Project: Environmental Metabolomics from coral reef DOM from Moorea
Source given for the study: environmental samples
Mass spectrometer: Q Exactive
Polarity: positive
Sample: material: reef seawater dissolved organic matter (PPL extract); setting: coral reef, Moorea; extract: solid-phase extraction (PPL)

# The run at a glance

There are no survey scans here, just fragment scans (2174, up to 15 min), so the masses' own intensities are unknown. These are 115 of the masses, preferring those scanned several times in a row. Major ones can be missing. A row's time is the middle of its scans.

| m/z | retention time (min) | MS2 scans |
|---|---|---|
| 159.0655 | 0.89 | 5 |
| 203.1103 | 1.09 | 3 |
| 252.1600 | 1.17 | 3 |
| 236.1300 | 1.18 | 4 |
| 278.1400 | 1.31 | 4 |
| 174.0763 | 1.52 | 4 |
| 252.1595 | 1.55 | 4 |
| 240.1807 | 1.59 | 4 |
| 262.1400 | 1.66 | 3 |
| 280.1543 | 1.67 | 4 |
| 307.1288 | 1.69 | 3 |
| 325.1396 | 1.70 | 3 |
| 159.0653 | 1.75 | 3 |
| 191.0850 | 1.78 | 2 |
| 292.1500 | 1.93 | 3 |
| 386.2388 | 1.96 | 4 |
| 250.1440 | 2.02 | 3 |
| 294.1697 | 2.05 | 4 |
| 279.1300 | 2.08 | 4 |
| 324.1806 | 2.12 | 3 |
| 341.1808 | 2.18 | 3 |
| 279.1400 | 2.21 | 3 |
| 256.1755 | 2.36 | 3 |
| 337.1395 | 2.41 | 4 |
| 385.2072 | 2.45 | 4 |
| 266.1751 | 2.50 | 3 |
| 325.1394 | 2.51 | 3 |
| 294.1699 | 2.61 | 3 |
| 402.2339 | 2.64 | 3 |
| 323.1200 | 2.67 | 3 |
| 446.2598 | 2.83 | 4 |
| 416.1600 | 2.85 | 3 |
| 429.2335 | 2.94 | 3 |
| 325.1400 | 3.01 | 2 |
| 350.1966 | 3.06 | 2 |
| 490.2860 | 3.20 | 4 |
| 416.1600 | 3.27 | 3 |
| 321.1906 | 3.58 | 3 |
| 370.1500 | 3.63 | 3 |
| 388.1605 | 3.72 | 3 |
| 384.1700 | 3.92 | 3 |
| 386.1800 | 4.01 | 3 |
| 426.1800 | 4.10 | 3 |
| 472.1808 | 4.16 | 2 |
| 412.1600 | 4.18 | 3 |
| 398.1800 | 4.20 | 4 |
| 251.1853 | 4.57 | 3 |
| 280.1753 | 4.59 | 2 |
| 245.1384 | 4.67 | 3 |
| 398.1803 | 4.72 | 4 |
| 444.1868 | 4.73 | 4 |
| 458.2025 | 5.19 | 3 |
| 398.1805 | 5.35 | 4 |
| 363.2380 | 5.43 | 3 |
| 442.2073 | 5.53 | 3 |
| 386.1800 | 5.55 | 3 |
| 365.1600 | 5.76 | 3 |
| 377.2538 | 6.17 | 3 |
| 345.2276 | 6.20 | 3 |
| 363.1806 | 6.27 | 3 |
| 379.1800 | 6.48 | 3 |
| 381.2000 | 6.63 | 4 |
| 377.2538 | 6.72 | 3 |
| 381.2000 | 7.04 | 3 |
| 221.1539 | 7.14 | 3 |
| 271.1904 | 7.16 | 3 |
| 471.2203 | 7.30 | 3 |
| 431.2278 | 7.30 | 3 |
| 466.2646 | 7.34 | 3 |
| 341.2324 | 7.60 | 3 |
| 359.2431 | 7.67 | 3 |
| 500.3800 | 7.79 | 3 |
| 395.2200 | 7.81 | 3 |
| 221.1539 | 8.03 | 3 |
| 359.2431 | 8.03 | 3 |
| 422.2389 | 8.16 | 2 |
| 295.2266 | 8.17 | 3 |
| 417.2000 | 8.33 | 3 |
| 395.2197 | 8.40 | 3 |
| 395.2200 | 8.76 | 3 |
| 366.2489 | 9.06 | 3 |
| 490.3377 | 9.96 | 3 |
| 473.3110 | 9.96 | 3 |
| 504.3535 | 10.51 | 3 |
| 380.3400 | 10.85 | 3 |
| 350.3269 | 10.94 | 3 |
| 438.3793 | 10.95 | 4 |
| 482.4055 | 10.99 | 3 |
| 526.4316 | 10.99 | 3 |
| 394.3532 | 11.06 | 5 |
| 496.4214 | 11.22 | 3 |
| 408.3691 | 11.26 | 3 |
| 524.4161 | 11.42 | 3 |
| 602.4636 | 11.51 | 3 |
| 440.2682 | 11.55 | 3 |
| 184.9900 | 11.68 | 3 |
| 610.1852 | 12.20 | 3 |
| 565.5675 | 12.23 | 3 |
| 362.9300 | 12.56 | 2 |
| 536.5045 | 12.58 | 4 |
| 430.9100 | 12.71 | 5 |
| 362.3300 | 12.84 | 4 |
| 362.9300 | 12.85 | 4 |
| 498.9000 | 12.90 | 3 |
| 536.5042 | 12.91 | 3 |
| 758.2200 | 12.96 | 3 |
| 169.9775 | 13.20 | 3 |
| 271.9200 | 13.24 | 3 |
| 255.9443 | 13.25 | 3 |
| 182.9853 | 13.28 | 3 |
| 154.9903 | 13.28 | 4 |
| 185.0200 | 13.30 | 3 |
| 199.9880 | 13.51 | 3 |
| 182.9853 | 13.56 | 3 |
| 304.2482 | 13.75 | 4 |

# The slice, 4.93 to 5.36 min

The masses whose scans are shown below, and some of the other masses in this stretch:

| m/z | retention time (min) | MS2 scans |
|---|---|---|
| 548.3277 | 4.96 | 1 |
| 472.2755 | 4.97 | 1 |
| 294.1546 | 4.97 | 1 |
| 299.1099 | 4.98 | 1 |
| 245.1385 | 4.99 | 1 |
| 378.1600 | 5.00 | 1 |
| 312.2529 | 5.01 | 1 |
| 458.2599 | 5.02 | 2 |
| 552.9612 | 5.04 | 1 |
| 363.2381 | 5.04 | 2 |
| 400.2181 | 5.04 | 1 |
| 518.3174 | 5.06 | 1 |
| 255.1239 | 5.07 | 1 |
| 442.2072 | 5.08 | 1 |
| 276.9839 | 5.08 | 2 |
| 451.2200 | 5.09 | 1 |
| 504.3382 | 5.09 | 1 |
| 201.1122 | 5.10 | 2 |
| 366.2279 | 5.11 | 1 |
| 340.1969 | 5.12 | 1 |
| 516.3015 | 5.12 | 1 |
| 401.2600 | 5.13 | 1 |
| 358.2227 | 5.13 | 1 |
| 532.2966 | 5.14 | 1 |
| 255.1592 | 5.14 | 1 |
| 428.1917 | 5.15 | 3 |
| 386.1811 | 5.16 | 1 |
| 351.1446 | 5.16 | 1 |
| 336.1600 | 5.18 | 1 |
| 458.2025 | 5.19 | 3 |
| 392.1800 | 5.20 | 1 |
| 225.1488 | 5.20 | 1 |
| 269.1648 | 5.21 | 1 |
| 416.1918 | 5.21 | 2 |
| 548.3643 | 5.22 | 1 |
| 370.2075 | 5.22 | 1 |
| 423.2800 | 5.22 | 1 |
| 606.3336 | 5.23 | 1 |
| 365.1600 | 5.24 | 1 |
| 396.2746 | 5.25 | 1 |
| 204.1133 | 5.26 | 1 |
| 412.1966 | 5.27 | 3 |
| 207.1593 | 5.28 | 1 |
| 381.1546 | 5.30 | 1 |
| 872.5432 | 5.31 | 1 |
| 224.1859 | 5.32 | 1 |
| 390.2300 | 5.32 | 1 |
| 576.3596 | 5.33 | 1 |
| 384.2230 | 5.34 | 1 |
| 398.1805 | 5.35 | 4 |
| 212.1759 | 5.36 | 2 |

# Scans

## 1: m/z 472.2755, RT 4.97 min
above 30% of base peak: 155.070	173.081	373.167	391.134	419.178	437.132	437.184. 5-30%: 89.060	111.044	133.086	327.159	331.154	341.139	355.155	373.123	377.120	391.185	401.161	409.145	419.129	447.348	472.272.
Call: Tentative composition C20H42NO11+. Much of the strong signal is not assigned to this ion.

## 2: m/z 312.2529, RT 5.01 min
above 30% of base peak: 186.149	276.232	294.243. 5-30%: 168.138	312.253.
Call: C18H34NO3+; most likely C18H33NO3 as [M+H]+. No structure assigned.

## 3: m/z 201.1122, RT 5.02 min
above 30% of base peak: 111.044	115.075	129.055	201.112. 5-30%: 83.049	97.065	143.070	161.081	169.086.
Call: Composition C10H17O4+; not identified further.

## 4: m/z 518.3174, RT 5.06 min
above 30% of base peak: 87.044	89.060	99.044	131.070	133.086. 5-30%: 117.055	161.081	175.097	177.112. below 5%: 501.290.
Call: C22H48NO12+; most likely C22H44O12 as [M+NH4]+. No structure assigned. Class: Carboxylic acids and derivatives.
Ranked candidates for C22H44O12 [M+NH4]+: 0.47 COC(=O)CCOCCOCCOCCOCCOCCOCCOCCOCCOCCO | 0.04 COCCOCCOCCOCCOCCOCCOCCOCCOCCOCCC(=O)O | 0.49 not listed

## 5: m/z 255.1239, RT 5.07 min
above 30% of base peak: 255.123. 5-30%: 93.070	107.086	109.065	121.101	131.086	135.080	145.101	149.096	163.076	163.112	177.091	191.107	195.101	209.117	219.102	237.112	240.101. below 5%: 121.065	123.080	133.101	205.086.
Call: Tentative composition C13H19O5+. This scan alone may not settle the call.

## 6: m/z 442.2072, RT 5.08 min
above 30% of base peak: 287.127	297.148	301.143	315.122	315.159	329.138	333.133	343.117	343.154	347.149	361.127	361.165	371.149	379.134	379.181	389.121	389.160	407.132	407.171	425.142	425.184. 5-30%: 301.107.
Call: C21H32NO9+; most likely C21H28O9 as [M+NH4]+. No structure assigned.

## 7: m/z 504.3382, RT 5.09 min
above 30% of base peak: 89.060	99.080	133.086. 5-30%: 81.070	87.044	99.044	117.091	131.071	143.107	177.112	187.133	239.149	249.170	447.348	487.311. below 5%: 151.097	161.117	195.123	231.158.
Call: C22H50NO11+; most likely C22H46O11 as [M+NH4]+. No structure assigned. Class: Organooxygen compounds.

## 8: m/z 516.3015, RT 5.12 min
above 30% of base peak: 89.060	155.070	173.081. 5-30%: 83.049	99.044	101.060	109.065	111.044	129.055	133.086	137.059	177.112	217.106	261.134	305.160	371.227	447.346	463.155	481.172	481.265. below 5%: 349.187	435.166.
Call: C22H46NO12+; most likely C22H42O12 as [M+NH4]+. No structure assigned.

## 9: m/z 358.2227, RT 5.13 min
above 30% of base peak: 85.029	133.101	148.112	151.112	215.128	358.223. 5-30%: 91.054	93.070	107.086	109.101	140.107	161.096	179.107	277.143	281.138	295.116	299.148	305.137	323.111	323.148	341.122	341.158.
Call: acylcarnitine; CAR 11:2;O2; C18H31NO6; [M+H]+.

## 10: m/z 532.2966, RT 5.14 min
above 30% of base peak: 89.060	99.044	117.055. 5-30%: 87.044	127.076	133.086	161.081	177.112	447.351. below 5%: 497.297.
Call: C22H46NO13+; most likely C22H42O13 as [M+NH4]+. No structure assigned. Class: Carboxylic acids and derivatives.
Ranked candidates for C22H42O13 [M+NH4]+: 0.38 O=C(O)CCOCCOCCOCCOCCOCCOCCOCCOCCOCCC(=O)O | 0.62 not listed

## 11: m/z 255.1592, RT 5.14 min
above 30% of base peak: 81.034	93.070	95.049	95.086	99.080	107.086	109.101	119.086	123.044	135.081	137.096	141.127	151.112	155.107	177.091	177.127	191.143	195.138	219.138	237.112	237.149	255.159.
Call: Composition C14H23O4+; not identified further.

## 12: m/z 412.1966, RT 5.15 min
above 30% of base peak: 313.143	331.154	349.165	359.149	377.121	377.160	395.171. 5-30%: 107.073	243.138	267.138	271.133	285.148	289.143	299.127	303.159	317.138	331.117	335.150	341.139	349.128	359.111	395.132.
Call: C20H30NO8+; most likely C20H26O8 as [M+NH4]+. No structure assigned.

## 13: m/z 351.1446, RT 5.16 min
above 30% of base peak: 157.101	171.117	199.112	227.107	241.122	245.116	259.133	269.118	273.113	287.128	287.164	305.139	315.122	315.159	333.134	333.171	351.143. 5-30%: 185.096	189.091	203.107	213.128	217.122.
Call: Composition C18H23O7+; not identified further.

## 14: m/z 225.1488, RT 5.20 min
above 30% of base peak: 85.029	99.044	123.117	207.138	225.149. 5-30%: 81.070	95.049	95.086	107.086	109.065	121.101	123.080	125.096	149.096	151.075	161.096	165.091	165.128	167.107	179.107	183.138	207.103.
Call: Composition C13H21O3+; not identified further.

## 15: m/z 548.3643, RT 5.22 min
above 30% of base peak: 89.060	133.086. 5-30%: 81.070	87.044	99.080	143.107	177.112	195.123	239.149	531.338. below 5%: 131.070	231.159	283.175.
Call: C24H54NO12+; most likely C24H50O12 as [M+NH4]+. No structure assigned. Class: Organooxygen compounds.

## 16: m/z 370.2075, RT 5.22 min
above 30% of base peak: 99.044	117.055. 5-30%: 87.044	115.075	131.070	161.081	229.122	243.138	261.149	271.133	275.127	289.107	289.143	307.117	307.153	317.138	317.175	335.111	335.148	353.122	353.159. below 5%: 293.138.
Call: C15H32NO9+; most likely C15H28O9 as [M+NH4]+. No structure assigned. Class: Carboxylic acids and derivatives.
Ranked candidates for C15H28O9 [M+NH4]+: 0.09 COC(=O)CCOCCOCCOCCOCCOCCC(=O)O | 0.04 COC(=O)CCOCCOCCOCCOCCOCC(=O)OC | 0.87 not listed

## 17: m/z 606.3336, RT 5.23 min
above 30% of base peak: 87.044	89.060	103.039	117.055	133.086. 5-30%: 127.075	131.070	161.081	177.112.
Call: C25H52NO15+; most likely C25H48O15 as [M+NH4]+. No structure assigned.

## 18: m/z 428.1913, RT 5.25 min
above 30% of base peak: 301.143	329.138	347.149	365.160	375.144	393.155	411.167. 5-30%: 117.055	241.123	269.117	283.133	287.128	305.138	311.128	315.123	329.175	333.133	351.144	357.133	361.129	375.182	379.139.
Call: C20H30NO9+; most likely C20H26O9 as [M+NH4]+. No structure assigned.

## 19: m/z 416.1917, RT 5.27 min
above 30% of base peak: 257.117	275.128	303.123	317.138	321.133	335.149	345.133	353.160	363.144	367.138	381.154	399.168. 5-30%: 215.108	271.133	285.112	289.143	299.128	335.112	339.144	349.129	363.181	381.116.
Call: C19H30NO9+; most likely C19H26O9 as [M+NH4]+. No structure assigned.

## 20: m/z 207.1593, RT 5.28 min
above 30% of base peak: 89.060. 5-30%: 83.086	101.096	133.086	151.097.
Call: Composition C10H23O4+; not identified further. Class: Organooxygen compounds.

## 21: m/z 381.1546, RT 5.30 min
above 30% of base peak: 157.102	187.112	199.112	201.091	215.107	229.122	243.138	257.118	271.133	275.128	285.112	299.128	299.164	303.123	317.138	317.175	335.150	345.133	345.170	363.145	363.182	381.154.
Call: Composition C19H25O8+; not identified further.

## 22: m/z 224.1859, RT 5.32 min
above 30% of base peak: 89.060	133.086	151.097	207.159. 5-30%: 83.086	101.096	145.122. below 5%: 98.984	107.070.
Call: [M+NH4]+ of C10H22O4: Triethylene glycol monobutyl ether, CCCCOCCOCCOCCO. Class: Organooxygen compounds.
Ranked candidates for C10H22O4 [M+NH4]+: 0.96 Triethylene glycol monobutyl ether, CCCCOCCOCCOCCO | 0.04 not listed

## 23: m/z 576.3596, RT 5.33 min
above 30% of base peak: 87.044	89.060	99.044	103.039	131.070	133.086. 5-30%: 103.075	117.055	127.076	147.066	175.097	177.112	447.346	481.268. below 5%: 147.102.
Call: C25H54NO13+; most likely C25H50O13 as [M+NH4]+. No structure assigned.

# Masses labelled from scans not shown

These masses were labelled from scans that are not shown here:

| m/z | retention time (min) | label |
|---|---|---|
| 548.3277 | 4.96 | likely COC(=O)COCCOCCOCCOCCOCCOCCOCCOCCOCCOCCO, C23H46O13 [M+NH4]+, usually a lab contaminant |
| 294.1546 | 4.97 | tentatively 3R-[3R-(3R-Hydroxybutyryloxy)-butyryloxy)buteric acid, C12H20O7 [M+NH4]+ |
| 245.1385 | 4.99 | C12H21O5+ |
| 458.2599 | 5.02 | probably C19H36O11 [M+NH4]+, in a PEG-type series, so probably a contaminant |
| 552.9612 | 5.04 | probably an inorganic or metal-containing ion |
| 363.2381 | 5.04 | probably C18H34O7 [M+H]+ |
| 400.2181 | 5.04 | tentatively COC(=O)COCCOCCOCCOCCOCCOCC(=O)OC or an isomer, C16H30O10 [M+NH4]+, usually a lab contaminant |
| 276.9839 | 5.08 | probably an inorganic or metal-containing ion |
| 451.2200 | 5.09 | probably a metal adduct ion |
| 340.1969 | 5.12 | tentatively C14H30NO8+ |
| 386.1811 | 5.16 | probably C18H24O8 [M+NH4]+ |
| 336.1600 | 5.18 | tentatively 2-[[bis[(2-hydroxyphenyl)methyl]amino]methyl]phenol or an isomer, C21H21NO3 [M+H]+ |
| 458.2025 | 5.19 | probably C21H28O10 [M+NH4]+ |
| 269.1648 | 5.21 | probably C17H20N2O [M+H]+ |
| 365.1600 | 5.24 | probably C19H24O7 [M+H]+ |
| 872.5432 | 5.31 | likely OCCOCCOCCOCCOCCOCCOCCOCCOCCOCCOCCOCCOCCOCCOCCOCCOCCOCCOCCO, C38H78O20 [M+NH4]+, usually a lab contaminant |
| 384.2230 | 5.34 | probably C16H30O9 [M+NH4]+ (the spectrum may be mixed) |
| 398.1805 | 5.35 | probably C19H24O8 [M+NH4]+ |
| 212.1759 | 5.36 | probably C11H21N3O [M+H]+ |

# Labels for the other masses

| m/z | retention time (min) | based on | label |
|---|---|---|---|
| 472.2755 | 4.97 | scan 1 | tentatively C20H42NO11+ (the spectrum may be mixed) |
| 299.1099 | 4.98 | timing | probably [M+Na]+ of the molecule that gives 294.1546 (C12H20O7) |
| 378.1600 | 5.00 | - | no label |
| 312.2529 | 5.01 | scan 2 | probably C18H33NO3 [M+H]+ |
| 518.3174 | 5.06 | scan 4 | probably C22H44O12 [M+NH4]+ |
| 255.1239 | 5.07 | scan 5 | tentatively C13H19O5+ |
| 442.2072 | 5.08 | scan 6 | probably C21H28O9 [M+NH4]+ |
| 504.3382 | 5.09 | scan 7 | probably C22H46O11 [M+NH4]+, in a PEG-type series, so probably a contaminant |
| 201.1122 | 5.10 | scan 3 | C10H17O4+ |
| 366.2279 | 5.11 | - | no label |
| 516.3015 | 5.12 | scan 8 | probably C22H42O12 [M+NH4]+ |
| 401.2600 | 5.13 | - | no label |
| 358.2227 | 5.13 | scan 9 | CAR 11:2;O2, C18H31NO6 [M+H]+ |
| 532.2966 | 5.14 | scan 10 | probably C22H42O13 [M+NH4]+ |
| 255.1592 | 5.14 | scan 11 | C14H23O4+ |
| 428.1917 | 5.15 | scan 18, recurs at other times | probably C20H26O9 [M+NH4]+ (perhaps background, or a peak's tail) |
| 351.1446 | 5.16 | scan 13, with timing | probably [M+H-H2O]+ of the molecule that gives 386.1811 (C18H24O8) |
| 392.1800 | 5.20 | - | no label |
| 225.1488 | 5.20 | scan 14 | C13H21O3+ |
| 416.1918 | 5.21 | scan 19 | probably C19H26O9 [M+NH4]+ |
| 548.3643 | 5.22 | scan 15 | probably C24H50O12 [M+NH4]+, in a PEG-type series, so probably a contaminant |
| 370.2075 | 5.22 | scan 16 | probably C15H28O9 [M+NH4]+, in a PEG-type series, so probably a contaminant |
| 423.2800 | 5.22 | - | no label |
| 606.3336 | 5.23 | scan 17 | probably C25H48O15 [M+NH4]+ |
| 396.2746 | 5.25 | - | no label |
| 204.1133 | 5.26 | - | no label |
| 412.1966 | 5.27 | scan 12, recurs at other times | probably C20H26O8 [M+NH4]+ (perhaps background, or a peak's tail) |
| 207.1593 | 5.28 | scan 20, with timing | probably [M+H]+ of the molecule that gives 224.1859 (Triethylene glycol monobutyl ether), usually a lab contaminant |
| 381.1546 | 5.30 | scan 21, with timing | probably [M+H]+ of the molecule that gives 398.1805 (C19H24O8) |
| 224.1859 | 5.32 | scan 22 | Triethylene glycol monobutyl ether, C10H22O4 [M+NH4]+, usually a lab contaminant |
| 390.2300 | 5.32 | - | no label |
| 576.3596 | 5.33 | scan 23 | probably C25H50O13 [M+NH4]+ |

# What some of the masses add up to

- At 4.97 min, 2 masses probably come from one molecule, tentatively 3R-[3R-(3R-Hydroxybutyryloxy)-butyryloxy)buteric acid (C12H20O7): 294.1546 [M+NH4]+ and 299.1099 [M+Na]+.
- At 5.16 min, 2 masses probably come from one molecule, C18H24O8: 386.1811 [M+NH4]+ and 351.1446 [M+H-H2O]+.
- At 5.32 min, 2 masses probably come from one molecule, Triethylene glycol monobutyl ether (C10H22O4), usually a lab contaminant: 224.1859 [M+NH4]+ and 207.1593 [M+H]+.
- At 5.35 min, 2 masses probably come from one molecule, C19H24O8: 398.1805 [M+NH4]+ and 381.1546 [M+H]+.